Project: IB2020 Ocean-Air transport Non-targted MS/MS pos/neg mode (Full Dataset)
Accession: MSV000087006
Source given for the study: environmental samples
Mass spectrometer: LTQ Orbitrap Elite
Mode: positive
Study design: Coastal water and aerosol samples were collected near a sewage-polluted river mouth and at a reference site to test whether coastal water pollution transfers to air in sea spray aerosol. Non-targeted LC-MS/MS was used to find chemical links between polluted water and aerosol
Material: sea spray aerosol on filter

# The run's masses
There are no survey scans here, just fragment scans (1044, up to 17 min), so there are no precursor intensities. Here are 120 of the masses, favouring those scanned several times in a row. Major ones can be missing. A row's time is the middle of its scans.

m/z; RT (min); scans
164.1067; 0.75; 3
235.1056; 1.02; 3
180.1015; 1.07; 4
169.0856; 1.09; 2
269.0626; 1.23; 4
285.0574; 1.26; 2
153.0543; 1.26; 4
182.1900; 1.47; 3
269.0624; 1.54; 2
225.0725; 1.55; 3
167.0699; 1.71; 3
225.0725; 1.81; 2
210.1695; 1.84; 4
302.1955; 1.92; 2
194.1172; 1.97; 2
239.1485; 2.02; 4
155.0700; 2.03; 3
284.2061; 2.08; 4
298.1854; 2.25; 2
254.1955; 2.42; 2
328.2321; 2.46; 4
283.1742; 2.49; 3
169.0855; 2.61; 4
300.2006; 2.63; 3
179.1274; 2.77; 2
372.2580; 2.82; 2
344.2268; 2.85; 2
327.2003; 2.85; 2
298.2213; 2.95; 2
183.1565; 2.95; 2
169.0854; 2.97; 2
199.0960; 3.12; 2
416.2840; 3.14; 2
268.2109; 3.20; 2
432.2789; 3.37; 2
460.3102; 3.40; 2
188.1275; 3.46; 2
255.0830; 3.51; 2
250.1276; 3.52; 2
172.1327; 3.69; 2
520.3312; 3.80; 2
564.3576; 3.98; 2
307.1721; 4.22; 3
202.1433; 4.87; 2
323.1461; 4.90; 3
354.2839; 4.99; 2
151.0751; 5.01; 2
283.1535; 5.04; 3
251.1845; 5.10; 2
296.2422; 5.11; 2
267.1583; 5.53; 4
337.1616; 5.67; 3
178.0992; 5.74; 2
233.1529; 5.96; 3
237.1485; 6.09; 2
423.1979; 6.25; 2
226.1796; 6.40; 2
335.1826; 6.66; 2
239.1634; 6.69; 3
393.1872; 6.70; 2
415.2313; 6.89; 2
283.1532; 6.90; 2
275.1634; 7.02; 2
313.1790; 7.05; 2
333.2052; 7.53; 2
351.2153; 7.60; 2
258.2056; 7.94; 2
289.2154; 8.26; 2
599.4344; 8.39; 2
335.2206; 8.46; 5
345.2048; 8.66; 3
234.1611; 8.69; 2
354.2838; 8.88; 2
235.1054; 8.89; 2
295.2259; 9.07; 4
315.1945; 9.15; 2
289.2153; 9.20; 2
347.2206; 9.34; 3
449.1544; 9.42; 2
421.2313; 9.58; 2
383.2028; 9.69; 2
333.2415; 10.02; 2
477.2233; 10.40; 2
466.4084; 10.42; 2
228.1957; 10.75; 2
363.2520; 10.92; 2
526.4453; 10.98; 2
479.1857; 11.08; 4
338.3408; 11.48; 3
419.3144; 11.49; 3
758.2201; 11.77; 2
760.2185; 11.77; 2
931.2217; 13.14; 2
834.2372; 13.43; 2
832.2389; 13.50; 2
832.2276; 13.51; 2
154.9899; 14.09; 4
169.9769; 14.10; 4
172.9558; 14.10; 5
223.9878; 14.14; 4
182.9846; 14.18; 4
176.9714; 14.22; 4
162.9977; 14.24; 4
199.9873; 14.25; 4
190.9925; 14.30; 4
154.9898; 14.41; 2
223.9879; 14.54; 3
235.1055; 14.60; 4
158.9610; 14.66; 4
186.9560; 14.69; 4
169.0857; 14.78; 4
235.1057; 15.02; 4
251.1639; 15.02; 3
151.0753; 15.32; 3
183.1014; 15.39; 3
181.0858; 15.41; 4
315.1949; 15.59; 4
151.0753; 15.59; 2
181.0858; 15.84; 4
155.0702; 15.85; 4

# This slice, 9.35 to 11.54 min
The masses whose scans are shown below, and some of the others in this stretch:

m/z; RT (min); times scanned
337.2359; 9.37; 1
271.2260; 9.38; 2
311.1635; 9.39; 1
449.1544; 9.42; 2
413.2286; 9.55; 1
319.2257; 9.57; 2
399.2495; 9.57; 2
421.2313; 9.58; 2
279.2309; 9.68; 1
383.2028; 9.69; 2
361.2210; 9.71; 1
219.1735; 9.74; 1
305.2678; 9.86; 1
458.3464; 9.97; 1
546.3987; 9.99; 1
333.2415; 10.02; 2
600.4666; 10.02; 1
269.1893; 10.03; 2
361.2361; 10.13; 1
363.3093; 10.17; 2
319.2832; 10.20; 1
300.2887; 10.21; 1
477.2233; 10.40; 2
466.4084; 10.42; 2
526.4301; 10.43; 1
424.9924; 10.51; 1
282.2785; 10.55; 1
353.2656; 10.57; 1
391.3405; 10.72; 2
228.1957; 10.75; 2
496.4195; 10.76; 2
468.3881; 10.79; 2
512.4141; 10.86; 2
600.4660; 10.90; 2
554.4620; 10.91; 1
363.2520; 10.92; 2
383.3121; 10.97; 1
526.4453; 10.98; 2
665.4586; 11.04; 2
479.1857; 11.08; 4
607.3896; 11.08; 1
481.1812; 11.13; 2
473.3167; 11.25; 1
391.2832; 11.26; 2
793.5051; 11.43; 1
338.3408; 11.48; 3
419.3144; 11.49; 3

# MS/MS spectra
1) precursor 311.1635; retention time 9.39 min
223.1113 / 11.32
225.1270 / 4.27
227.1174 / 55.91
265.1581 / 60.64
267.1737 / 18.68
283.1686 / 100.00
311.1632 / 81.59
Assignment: The ion is C20H23O3+. (p = 1.00).
Fragment ions:
m/z 223.1113 C16H15O+ (loss of C4H8O2)
m/z 225.1270 C16H17O+ (loss of C4H6O2)
m/z 265.1581 C19H21O+ (loss of CH2O2)
m/z 267.1737 C19H23O+ (loss of CO2)
m/z 283.1686 C19H23O2+ (loss of CO)
m/z 311.1632 C20H23O3+ (precursor)

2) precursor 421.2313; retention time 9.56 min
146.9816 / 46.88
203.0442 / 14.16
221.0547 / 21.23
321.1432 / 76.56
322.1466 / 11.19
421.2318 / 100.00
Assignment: C18H39NaO7P+; most likely C18H39O7P as [M+Na]+. No structure assigned. (p = 1.00). Class: Organic phosphoric acids and derivatives.
Fragment ions:
m/z 146.9816 C2H5NaO4P+
m/z 203.0442 C6H13NaO4P+
m/z 221.0547 C6H15NaO5P+
m/z 321.1432 C12H27NaO6P+
m/z 421.2318 C18H39NaO7P+ (precursor)
Candidates for C18H39O7P [M+Na]+, with the chance of each:
0.17 Tri(butoxyethyl)phosphate, CCCCOCCOP(=O)(OCCOCCCC)OCCOCCCC
0.83 other

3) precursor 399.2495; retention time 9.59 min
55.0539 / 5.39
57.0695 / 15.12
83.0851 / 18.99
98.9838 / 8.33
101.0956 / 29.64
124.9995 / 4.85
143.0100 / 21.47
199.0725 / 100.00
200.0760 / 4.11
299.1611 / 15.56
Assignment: Appears at about the same time as scan 2, and the two masses fit one molecule, C18H39O7P, as [M+Na]+ there and [M+H]+ here. Neutral formula C18H39O7P ([M+H]+); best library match Tri(butoxyethyl)phosphate, SMILES CCCCOCCOP(=O)(OCCOCCCC)OCCOCCCC. (Organic acids and derivatives / Organic phosphoric acids and derivatives).
Fragment ions:
m/z 57.0695 C4H9+
m/z 83.0851 C6H11+
m/z 98.9838 H4O4P+
m/z 101.0956 C6H13O+
m/z 124.9995 C2H6O4P+
m/z 143.0100 C2H8O5P+
m/z 199.0725 C6H16O5P+
m/z 299.1611 C12H28O6P+

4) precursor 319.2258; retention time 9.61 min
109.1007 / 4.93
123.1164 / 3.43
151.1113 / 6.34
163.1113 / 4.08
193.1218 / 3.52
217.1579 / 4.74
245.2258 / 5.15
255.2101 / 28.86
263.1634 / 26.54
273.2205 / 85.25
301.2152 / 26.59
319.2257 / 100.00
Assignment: C20H31O3+; most likely C20H30O3 as [M+H]+. No structure assigned. (p = 0.78). Class: Prenol lipids.
Fragment ions:
m/z 109.1007 C8H13+
m/z 123.1164 C9H15+
m/z 151.1113 C10H15O+
m/z 163.1113 C11H15O+
m/z 193.1218 C12H17O2+
m/z 217.1579 C15H21O+
m/z 245.2258 C18H29+ (loss of C2H2O3)
m/z 255.2101 C19H27+ (loss of CH2O2 + H2O)
m/z 263.1634 C16H23O3+ (loss of C4H8)
m/z 273.2205 C19H29O+ (loss of CH2O2)
m/z 301.2152 C20H29O2+ (loss of H2O)
m/z 319.2257 C20H31O3+ (precursor)
Candidates, with the chance of each:
0.12 Isosteviol, CC12CCC3C(CCC4C(C)(C(=O)O)CCCC34C)(CC1=O)C2 as [M+H]+
0.09 Steviol, C=C1CC23CCC4C(C)(C(=O)O)CCCC4(C)C2CCC1(O)C3 as [M+H]+
0.07 C=C1CCC2C(C)(C(=O)O)CCCC2(C)C1CCC(=CCO)CO as [M+H-H2O]+
0.05 CC(C)C1=CC2(O)CCC3C(C)(C)CCCC34C(=O)OC24CC1 as [M+H]+
0.67 other

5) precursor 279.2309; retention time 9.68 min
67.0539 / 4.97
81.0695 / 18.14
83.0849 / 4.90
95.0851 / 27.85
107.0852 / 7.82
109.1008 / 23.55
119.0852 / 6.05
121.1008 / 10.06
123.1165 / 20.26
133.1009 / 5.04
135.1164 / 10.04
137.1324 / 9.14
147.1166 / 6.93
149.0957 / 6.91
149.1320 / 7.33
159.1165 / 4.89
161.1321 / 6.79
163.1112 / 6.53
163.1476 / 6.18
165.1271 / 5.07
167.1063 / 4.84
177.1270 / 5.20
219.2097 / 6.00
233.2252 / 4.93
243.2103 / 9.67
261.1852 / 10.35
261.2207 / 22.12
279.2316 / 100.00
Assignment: [M+H]+ of C18H30O2. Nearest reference: FA 18:3; the fit is partial. (fatty acid).
Fragment ions:
m/z 67.0539 C5H7+
m/z 81.0695 C6H9+
m/z 83.0849 C6H11+
m/z 95.0851 C7H11+
m/z 107.0852 C8H11+
m/z 109.1008 C8H13+
m/z 119.0852 C9H11+
m/z 121.1008 C9H13+
m/z 123.1165 C9H15+
m/z 133.1009 C10H13+
m/z 135.1164 C10H15+
m/z 137.1324 C10H17+
m/z 147.1166 C11H15+
m/z 149.0957 C10H13O+
m/z 149.1320 C11H17+
m/z 161.1321 C12H17+
m/z 163.1112 C11H15O+
m/z 163.1476 C12H19+
m/z 167.1063 C10H15O2+
m/z 177.1270 C12H17O+
m/z 243.2103 C18H27+ (loss of 2 H2O)
m/z 261.2207 C18H29O+ (loss of H2O)
m/z 279.2316 C18H31O2+ (precursor)

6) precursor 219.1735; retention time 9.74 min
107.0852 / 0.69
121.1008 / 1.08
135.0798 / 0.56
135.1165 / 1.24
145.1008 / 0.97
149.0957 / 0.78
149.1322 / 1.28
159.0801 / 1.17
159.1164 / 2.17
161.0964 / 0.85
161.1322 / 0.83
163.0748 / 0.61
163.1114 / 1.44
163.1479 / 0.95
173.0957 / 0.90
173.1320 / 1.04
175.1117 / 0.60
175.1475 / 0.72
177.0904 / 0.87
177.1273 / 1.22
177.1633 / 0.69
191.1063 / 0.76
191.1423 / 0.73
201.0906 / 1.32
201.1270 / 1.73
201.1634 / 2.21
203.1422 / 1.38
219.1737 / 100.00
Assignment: The ion is C15H23O+. (p = 1.00).
Fragment ions:
m/z 107.0852 C8H11+
m/z 121.1008 C9H13+ (loss of C6H10O)
m/z 135.0798 C9H11O+ (loss of C6H12)
m/z 135.1165 C10H15+ (loss of C5H8O)
m/z 145.1008 C11H13+ (loss of C4H10O)
m/z 149.0957 C10H13O+ (loss of C5H10)
m/z 149.1322 C11H17+ (loss of C4H6O)
m/z 159.1164 C12H15+ (loss of C3H8O)
m/z 161.0964 C11H13O+ (loss of C4H10)
m/z 161.1322 C12H17+ (loss of C3H6O)
m/z 163.1114 C11H15O+ (loss of C4H8)
m/z 163.1479 C12H19+ (loss of C3H4O)
m/z 173.1320 C13H17+ (loss of C2H6O)
m/z 175.1117 C12H15O+ (loss of C3H8)
m/z 175.1475 C13H19+ (loss of C2H4O)
m/z 177.1273 C12H17O+ (loss of C3H6)
m/z 177.1633 C13H21+ (loss of C2H2O)
m/z 191.1423 C13H19O+ (loss of C2H4)
m/z 201.1634 C15H21+ (loss of H2O)
m/z 203.1422 C14H19O+ (loss of CH4)
m/z 219.1737 C15H23O+ (precursor)
Candidates for C15H22O [M+H]+, with the chance of each:
0.14 Nootkatone, C=C(C)C1CCC2=CC(=O)CC(C)C2(C)C1
0.86 other

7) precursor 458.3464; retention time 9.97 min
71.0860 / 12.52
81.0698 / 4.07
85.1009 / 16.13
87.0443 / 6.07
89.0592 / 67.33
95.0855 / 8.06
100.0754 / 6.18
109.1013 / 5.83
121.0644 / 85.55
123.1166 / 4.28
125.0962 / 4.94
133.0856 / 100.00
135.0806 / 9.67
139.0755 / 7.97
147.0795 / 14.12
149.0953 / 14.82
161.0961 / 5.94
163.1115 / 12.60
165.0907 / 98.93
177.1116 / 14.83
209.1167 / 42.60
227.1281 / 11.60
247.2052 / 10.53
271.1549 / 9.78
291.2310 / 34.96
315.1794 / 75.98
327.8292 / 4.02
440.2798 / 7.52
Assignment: The ion is C25H48NO6+. (p = 1.00). Class: Benzene and substituted derivatives.
Fragment ions:
m/z 71.0860 C5H11+
m/z 81.0698 C6H9+
m/z 85.1009 C6H13+
m/z 87.0443 C4H7O2+
m/z 95.0855 C7H11+
m/z 109.1013 C8H13+
m/z 121.0644 C8H9O+
m/z 123.1166 C9H15+
m/z 125.0962 C8H13O+
m/z 135.0806 C9H11O+
m/z 139.0755 C8H11O2+
m/z 147.0795 C10H11O+
m/z 149.0953 C10H13O+
m/z 161.0961 C11H13O+
m/z 163.1115 C11H15O+
m/z 165.0907 C10H13O2+
m/z 209.1167 C12H17O3+
m/z 247.2052 C17H27O+
m/z 315.1794 C16H27O6+

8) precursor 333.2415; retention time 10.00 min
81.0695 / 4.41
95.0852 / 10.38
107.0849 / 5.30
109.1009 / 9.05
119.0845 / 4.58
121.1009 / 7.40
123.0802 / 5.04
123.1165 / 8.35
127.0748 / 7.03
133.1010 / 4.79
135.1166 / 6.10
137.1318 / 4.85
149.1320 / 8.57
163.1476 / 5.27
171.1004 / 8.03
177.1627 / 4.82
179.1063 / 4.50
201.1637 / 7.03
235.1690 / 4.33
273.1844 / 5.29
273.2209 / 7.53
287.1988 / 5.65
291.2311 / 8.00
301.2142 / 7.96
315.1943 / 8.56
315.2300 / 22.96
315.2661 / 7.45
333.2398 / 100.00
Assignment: The ion is C21H33O3+. (p = 0.99).
Fragment ions:
m/z 81.0695 C6H9+
m/z 95.0852 C7H11+
m/z 107.0849 C8H11+
m/z 109.1009 C8H13+
m/z 119.0845 C9H11+
m/z 121.1009 C9H13+
m/z 123.0802 C8H11O+
m/z 123.1165 C9H15+
m/z 127.0748 C7H11O2+
m/z 133.1010 C10H13+
m/z 135.1166 C10H15+
m/z 137.1318 C10H17+
m/z 149.1320 C11H17+
m/z 163.1476 C12H19+
m/z 171.1004 C9H15O3+
m/z 177.1627 C13H21+
m/z 179.1063 C11H15O2+
m/z 201.1637 C15H21+
m/z 235.1690 C15H23O2+ (loss of C6H10O)
m/z 273.1844 C18H25O2+ (loss of C3H8O)
m/z 273.2209 C19H29O+ (loss of C2H4O2)
m/z 287.1988 C19H27O2+ (loss of C2H6O)
m/z 291.2311 C19H31O2+ (loss of C2H2O)
m/z 301.2142 C20H29O2+ (loss of CH4O)
m/z 315.2300 C21H31O2+ (loss of H2O)
m/z 333.2398 C21H33O3+ (precursor)

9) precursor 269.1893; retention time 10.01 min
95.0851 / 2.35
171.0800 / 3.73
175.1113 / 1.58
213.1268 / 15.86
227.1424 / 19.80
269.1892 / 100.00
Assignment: The ion is C19H25O+. (p = 1.00).
Fragment ions:
m/z 95.0851 C7H11+
m/z 171.0800 C12H11O+ (loss of C7H14)
m/z 175.1113 C12H15O+ (loss of C7H10)
m/z 213.1268 C15H17O+ (loss of C4H8)
m/z 227.1424 C16H19O+ (loss of C3H6)
m/z 269.1892 C19H25O+ (precursor)

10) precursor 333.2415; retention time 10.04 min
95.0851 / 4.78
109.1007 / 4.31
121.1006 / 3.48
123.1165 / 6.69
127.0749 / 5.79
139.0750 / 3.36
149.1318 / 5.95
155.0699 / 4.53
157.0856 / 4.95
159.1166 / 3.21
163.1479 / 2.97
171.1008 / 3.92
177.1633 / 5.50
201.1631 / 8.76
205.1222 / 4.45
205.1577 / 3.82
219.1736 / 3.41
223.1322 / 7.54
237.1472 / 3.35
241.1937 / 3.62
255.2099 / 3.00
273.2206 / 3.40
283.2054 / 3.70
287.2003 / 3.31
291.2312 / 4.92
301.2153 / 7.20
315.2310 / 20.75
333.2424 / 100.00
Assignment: The ion is C21H33O3+. (p = 1.00). Class: Prenol lipids.
Fragment ions:
m/z 95.0851 C7H11+
m/z 109.1007 C8H13+
m/z 121.1006 C9H13+
m/z 123.1165 C9H15+
m/z 127.0749 C7H11O2+
m/z 139.0750 C8H11O2+
m/z 149.1318 C11H17+
m/z 155.0699 C8H11O3+
m/z 157.0856 C8H13O3+
m/z 159.1166 C12H15+
m/z 163.1479 C12H19+
m/z 171.1008 C9H15O3+
m/z 177.1633 C13H21+
m/z 201.1631 C15H21+
m/z 205.1222 C13H17O2+
m/z 205.1577 C14H21O+
m/z 219.1736 C15H23O+
m/z 223.1322 C13H19O3+
m/z 237.1472 C14H21O3+ (loss of C7H12)
m/z 241.1937 C18H25+ (loss of C3H8O3)
m/z 255.2099 C19H27+ (loss of C2H6O3)
m/z 273.2206 C19H29O+ (loss of C2H4O2)
m/z 283.2054 C20H27O+
m/z 287.2003 C19H27O2+ (loss of C2H6O)
m/z 291.2312 C19H31O2+ (loss of C2H2O)
m/z 301.2153 C20H29O2+ (loss of CH4O)
m/z 315.2310 C21H31O2+ (loss of H2O)
m/z 333.2424 C21H33O3+ (precursor)

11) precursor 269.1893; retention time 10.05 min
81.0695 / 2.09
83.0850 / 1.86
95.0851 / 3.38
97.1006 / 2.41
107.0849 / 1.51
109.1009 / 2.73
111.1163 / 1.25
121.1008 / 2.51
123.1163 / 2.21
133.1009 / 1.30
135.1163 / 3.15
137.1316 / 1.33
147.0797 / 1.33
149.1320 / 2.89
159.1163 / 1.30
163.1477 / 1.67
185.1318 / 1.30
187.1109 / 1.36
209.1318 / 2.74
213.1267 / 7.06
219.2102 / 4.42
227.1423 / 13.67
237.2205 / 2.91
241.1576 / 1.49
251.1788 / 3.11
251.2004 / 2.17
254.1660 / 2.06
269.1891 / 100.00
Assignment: The ion is C19H25O+. (p = 1.00).
Fragment ions:
m/z 81.0695 C6H9+
m/z 83.0850 C6H11+
m/z 95.0851 C7H11+
m/z 97.1006 C7H13+
m/z 107.0849 C8H11+
m/z 109.1009 C8H13+
m/z 111.1163 C8H15+
m/z 121.1008 C9H13+
m/z 123.1163 C9H15+
m/z 133.1009 C10H13+
m/z 135.1163 C10H15+
m/z 137.1316 C10H17+
m/z 147.0797 C10H11O+
m/z 149.1320 C11H17+
m/z 159.1163 C12H15+
m/z 163.1477 C12H19+
m/z 185.1318 C14H17+ (loss of C5H8O)
m/z 187.1109 C13H15O+ (loss of C6H10)
m/z 209.1318 C16H17+ (loss of C3H8O)
m/z 213.1267 C15H17O+ (loss of C4H8)
m/z 227.1423 C16H19O+ (loss of C3H6)
m/z 241.1576 C17H21O+ (loss of C2H4)
m/z 251.1788 C19H23+ (loss of H2O)
m/z 254.1660 C18H22O+•
m/z 269.1891 C19H25O+ (precursor)

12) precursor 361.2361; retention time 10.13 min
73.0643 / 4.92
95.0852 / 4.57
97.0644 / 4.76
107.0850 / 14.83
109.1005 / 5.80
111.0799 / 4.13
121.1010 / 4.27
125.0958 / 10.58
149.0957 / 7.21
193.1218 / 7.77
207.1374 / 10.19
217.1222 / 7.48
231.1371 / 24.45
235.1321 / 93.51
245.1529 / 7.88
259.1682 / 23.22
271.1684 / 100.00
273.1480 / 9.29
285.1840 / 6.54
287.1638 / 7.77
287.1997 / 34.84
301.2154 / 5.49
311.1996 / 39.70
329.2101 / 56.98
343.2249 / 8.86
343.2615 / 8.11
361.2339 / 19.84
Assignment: The ion is C22H33O4+. (p = 1.00).
Fragment ions:
m/z 73.0643 C4H9O+
m/z 95.0852 C7H11+
m/z 97.0644 C6H9O+
m/z 107.0850 C8H11+
m/z 109.1005 C8H13+
m/z 111.0799 C7H11O+
m/z 121.1010 C9H13+
m/z 125.0958 C8H13O+
m/z 149.0957 C10H13O+
m/z 193.1218 C12H17O2+
m/z 207.1374 C13H19O2+
m/z 217.1222 C14H17O2+
m/z 231.1371 C15H19O2+
m/z 235.1321 C14H19O3+
m/z 245.1529 C16H21O2+
m/z 259.1682 C17H23O2+
m/z 271.1684 C18H23O2+ (loss of C4H10O2)
m/z 273.1480 C17H21O3+ (loss of C5H12O)
m/z 285.1840 C19H25O2+ (loss of C3H8O2)
m/z 287.1638 C18H23O3+ (loss of C4H10O)
m/z 287.1997 C19H27O2+ (loss of C3H6O2)
m/z 301.2154 C20H29O2+ (loss of C2H4O2)
m/z 311.1996 C21H27O2+
m/z 329.2101 C21H29O3+ (loss of CH4O)
m/z 343.2249 C22H31O3+ (loss of H2O)
m/z 361.2339 C22H33O4+ (precursor)

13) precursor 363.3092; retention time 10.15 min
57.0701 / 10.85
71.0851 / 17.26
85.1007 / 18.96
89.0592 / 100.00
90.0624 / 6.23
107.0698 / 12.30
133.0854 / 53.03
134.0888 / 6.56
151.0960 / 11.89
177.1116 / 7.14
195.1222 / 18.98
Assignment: [M+H]+ of C20H42O5. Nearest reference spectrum 3,6,9,12-Tetraoxatetracosan-1-ol, CCCCCCCCCCCCOCCOCCOCCOCCO; the fit is partial, so an isomer is as likely. The spectrum does not place double bonds or branches.
Fragment ions:
m/z 57.0701 C4H9+
m/z 71.0851 C5H11+
m/z 85.1007 C6H13+
m/z 107.0698 C4H11O3+
m/z 151.0960 C6H15O4+
m/z 195.1222 C8H19O5+

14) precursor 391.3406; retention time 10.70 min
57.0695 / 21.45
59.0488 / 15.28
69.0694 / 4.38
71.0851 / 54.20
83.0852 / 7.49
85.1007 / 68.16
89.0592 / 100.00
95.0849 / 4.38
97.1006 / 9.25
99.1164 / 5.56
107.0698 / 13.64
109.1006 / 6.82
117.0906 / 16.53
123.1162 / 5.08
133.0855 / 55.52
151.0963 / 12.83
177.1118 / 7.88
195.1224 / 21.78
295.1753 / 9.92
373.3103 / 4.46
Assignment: Level 3: related to the [M+H]+ ion of 3,6,9,12-Tetraoxatetracosan-1-ol, CCCCCCCCCCCCOCCOCCOCCOCCO, with +C2H4 (+28.0313 Da). Likely C22H46O5, observed as [M+H]+. The link is tentative.
Fragment ions:
m/z 57.0695 C4H9+
m/z 69.0694 C5H9+
m/z 71.0851 C5H11+
m/z 83.0852 C6H11+
m/z 85.1007 C6H13+
m/z 97.1006 C7H13+
m/z 99.1164 C7H15+
m/z 107.0698 C4H11O3+
m/z 117.0906 C6H13O2+
m/z 151.0963 C6H15O4+
m/z 195.1224 C8H19O5+

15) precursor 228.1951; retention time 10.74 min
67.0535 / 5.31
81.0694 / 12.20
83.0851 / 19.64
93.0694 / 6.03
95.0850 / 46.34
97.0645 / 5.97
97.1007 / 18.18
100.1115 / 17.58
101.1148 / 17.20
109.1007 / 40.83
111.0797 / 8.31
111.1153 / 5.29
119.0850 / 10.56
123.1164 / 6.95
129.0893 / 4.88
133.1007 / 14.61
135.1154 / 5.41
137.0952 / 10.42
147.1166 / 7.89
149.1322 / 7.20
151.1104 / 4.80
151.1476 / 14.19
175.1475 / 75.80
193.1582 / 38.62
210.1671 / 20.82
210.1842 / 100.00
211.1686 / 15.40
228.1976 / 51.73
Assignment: The ion is C13H26NO2+. (p = 1.00). Class: Fatty Acyls.
Fragment ions:
m/z 67.0535 C5H7+
m/z 81.0694 C6H9+
m/z 83.0851 C6H11+
m/z 93.0694 C7H9+
m/z 95.0850 C7H11+
m/z 97.0645 C6H9O+
m/z 97.1007 C7H13+
m/z 100.1115 C6H14N+
m/z 109.1007 C8H13+
m/z 111.0797 C7H11O+
m/z 119.0850 C9H11+
m/z 123.1164 C9H15+
m/z 133.1007 C10H13+
m/z 135.1154 C10H15+
m/z 147.1166 C11H15+
m/z 149.1322 C11H17+
m/z 151.1104 C10H15O+
m/z 151.1476 C11H19+ (loss of C2H7NO2)
m/z 175.1475 C13H19+ (loss of 2 H2O + NH3)
m/z 193.1582 C13H21O+ (loss of H2O + NH3)
m/z 210.1842 C13H24NO+ (loss of H2O)
m/z 211.1686 C13H23O2+ (loss of NH3)
m/z 228.1976 C13H26NO2+ (precursor)

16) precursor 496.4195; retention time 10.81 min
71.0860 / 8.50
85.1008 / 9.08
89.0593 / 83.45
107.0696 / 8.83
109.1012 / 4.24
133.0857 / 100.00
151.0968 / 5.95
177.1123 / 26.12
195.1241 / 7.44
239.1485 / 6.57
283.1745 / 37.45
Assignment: C26H58NO7+; most likely C26H54O7 as [M+NH4]+. No structure assigned. (p = 0.90). Class: Organooxygen compounds.
Fragment ions:
m/z 71.0860 C5H11+
m/z 85.1008 C6H13+
m/z 107.0696 C4H11O3+
m/z 109.1012 C8H13+
m/z 151.0968 C6H15O4+
m/z 239.1485 C10H23O6+
m/z 283.1745 C12H27O7+

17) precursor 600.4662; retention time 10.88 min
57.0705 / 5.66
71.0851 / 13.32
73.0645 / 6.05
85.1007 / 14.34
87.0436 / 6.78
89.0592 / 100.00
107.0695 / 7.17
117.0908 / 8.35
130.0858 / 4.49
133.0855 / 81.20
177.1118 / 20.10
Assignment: Level 2: Polidocanol | C30H62O10 | [M+NH4]+ | CCCCCCCCCCCCOCCOCCOCCOCCOCCOCCOCCOCCOCCO Branching and double-bond position are not determined by this spectrum. Compound class: Organic oxygen compounds / Organooxygen compounds.
Fragment ions:
m/z 57.0705 C4H9+
m/z 71.0851 C5H11+
m/z 73.0645 C4H9O+
m/z 85.1007 C6H13+
m/z 87.0436 C4H7O2+
m/z 89.0592 C4H9O2+
m/z 107.0695 C4H11O3+
m/z 117.0908 C6H13O2+
m/z 133.0855 C6H13O3+
m/z 177.1118 C8H17O4+

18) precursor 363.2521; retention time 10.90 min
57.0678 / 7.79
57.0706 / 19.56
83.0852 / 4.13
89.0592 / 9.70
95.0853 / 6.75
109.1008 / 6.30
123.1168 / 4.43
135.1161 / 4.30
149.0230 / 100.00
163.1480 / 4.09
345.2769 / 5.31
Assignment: C22H35O4+; most likely C22H34O4 as [M+H]+. No structure assigned. (p = 0.93). Class: Benzene and substituted derivatives.
Fragment ions:
m/z 57.0706 C4H9+
m/z 83.0852 C6H11+
m/z 95.0853 C7H11+
m/z 109.1008 C8H13+
m/z 123.1168 C9H15+
m/z 135.1161 C10H15+
m/z 149.0230 C8H5O3+
m/z 163.1480 C12H19+
Candidates for C22H34O4 [M+H]+, with the chance of each:
0.20 Diisoheptyl phthalate, CC(C)CCCCOC(=O)c1ccccc1C(=O)OCCCCC(C)C
0.20 Diheptyl phthalate, CCCCCCCOC(=O)c1ccccc1C(=O)OCCCCCCC
0.05 bis(2,4-dimethylpentan-3-yl) benzene-1,2-dicarboxylate, CC(C)C(OC(=O)c1ccccc1C(=O)OC(C(C)C)C(C)C)C(C)C
0.55 other

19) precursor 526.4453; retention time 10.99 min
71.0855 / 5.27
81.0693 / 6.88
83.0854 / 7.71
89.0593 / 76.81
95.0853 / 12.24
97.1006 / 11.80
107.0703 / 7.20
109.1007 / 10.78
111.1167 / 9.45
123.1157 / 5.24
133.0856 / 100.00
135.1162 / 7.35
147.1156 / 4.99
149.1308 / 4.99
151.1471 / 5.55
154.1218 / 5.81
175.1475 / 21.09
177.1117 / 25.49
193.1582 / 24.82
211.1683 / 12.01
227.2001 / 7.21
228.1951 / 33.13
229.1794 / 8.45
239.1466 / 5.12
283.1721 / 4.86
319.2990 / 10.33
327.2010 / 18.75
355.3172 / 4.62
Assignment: Tentative composition C31H60NO5+. The call may need more than this one scan. (p = 0.58).
Fragment ions:
m/z 71.0855 C5H11+
m/z 81.0693 C6H9+
m/z 83.0854 C6H11+
m/z 95.0853 C7H11+
m/z 97.1006 C7H13+
m/z 107.0703 C4H11O3+
m/z 109.1007 C8H13+
m/z 111.1167 C8H15+
m/z 123.1157 C9H15+
m/z 135.1162 C10H15+
m/z 147.1156 C11H15+
m/z 151.1471 C11H19+
m/z 154.1218 C9H16NO+
m/z 175.1475 C13H19+
m/z 193.1582 C13H21O+
m/z 211.1683 C13H23O2+
m/z 227.2001 C14H27O2+
m/z 228.1951 C13H26NO2+
m/z 229.1794 C13H25O3+
m/z 319.2990 C22H39O+

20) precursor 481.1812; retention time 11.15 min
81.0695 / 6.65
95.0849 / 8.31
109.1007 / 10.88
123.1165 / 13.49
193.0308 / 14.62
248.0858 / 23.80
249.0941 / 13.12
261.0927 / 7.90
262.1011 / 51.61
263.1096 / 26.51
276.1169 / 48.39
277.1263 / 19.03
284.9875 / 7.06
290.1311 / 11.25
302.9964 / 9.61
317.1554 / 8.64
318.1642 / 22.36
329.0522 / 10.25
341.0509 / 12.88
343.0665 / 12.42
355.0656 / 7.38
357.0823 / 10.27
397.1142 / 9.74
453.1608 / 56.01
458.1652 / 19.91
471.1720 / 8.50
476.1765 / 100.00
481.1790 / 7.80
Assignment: Reads as metal adduct ion. (p = 0.51)

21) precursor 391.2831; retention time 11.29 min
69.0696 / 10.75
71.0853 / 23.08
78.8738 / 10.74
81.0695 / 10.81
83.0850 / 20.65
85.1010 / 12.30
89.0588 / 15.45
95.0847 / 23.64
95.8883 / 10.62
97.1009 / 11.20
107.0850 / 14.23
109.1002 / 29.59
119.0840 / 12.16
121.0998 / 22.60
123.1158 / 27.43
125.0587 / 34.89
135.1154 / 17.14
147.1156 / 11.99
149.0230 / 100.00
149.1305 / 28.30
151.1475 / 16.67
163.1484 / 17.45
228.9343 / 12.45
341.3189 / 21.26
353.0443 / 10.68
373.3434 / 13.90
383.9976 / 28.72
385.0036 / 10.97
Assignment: The ion is C24H39O4+. (p = 0.94).
Fragment ions:
m/z 69.0696 C5H9+
m/z 71.0853 C5H11+
m/z 81.0695 C6H9+
m/z 83.0850 C6H11+
m/z 85.1010 C6H13+
m/z 95.0847 C7H11+
m/z 97.1009 C7H13+
m/z 107.0850 C8H11+
m/z 109.1002 C8H13+
m/z 121.0998 C9H13+
m/z 123.1158 C9H15+
m/z 125.0587 C7H9O2+
m/z 135.1154 C10H15+
m/z 147.1156 C11H15+
m/z 149.0230 C8H5O3+
m/z 151.1475 C11H19+
m/z 163.1484 C12H19+

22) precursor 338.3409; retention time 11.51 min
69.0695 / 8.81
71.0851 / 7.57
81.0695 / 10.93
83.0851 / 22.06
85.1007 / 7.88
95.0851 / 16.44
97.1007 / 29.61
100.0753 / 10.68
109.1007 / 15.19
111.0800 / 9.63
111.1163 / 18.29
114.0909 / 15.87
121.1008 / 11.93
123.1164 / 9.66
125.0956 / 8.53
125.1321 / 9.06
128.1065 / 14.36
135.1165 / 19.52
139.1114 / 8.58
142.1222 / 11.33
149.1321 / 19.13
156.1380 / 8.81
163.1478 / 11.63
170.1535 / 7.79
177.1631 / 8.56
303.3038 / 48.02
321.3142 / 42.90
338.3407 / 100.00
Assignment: FA 22:1 amide, C22H43NO, [M+H]+ (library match). Compound class: fatty acid amide.
Fragment ions:
m/z 81.0695 C6H9+
m/z 83.0851 C6H11+
m/z 85.1007 C6H13+
m/z 95.0851 C7H11+
m/z 97.1007 C7H13+
m/z 100.0753 C5H10NO+
m/z 109.1007 C8H13+
m/z 111.0800 C7H11O+
m/z 111.1163 C8H15+
m/z 114.0909 C6H12NO+
m/z 121.1008 C9H13+
m/z 123.1164 C9H15+
m/z 125.0956 C8H13O+
m/z 125.1321 C9H17+
m/z 128.1065 C7H14NO+
m/z 135.1165 C10H15+
m/z 139.1114 C9H15O+
m/z 142.1222 C8H16NO+
m/z 149.1321 C11H17+
m/z 156.1380 C9H18NO+
m/z 163.1478 C12H19+
m/z 170.1535 C10H20NO+
m/z 177.1631 C13H21+
m/z 303.3038 C22H39+ (loss of H2O + NH3)
m/z 321.3142 C22H41O+ (loss of NH3)
m/z 338.3407 C22H44NO+ (precursor)

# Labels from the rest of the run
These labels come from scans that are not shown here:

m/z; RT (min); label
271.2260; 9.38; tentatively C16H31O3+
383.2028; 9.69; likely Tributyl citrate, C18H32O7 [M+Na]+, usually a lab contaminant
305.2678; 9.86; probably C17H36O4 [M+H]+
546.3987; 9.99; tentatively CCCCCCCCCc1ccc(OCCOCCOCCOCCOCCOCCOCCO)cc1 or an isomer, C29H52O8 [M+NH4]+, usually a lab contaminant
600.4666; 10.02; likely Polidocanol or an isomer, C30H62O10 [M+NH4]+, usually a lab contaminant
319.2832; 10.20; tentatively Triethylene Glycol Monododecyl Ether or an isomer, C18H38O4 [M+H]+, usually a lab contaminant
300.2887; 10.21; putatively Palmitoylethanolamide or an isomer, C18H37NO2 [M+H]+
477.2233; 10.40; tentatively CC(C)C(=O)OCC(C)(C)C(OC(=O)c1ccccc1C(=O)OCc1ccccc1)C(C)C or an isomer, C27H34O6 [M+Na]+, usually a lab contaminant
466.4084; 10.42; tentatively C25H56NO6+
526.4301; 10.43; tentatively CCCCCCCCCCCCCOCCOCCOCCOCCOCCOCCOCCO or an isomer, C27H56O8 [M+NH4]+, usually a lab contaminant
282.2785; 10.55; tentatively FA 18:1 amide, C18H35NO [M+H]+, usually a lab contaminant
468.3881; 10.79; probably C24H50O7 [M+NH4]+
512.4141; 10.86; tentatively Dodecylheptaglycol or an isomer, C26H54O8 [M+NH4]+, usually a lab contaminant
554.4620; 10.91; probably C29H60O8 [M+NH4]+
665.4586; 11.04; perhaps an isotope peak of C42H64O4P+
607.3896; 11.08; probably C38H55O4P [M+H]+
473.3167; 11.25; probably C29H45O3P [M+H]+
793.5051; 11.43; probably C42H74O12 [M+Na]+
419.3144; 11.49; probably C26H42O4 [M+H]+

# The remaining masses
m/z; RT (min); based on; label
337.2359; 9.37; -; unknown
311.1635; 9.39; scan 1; C20H23O3+
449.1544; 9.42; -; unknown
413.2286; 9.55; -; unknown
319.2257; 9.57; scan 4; probably C20H30O3 [M+H]+
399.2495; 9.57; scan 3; putatively Tri(butoxyethyl)phosphate, C18H39O7P [M+H]+, usually a lab contaminant
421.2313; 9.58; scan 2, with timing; probably [M+Na]+ of the molecule that gives 399.2495 (putatively Tri(butoxyethyl)phosphate), usually a lab contaminant
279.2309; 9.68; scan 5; tentatively FA 18:3 or an isomer, C18H30O2 [M+H]+
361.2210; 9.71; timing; probably [M+H]+ of the molecule that gives 383.2028 (likely Tributyl citrate), usually a lab contaminant
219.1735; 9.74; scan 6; C15H23O+
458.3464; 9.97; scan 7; C25H48NO6+
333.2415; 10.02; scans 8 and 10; C21H33O3+
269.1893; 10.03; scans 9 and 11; C19H25O+
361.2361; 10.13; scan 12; C22H33O4+
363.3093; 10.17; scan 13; tentatively 3,6,9,12-Tetraoxatetracosan-1-ol or an isomer, C20H42O5 [M+H]+, usually a lab contaminant
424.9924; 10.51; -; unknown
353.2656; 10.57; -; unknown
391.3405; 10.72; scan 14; probably C22H46O5 [M+H]+
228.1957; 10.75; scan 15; C13H26NO2+
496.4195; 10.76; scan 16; probably C26H54O7 [M+NH4]+
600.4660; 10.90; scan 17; putatively Polidocanol or an isomer, C30H62O10 [M+NH4]+, usually a lab contaminant
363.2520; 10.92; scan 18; probably C22H34O4 [M+H]+
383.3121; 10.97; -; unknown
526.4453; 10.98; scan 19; tentatively C31H60NO5+
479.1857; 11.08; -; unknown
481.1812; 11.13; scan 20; probably a metal adduct ion
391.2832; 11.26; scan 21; C24H39O4+
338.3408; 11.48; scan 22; putatively FA 22:1 amide, C22H43NO [M+H]+, usually a lab contaminant

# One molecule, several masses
- At 9.57 min, 2 masses probably come from one molecule, putatively Tri(butoxyethyl)phosphate (C18H39O7P), usually a lab contaminant: 399.2495 [M+H]+ and 421.2313 [M+Na]+.
- At 9.69 min, 2 masses probably come from one molecule, likely Tributyl citrate (C18H32O7), usually a lab contaminant: 383.2028 [M+Na]+ and 361.2210 [M+H]+.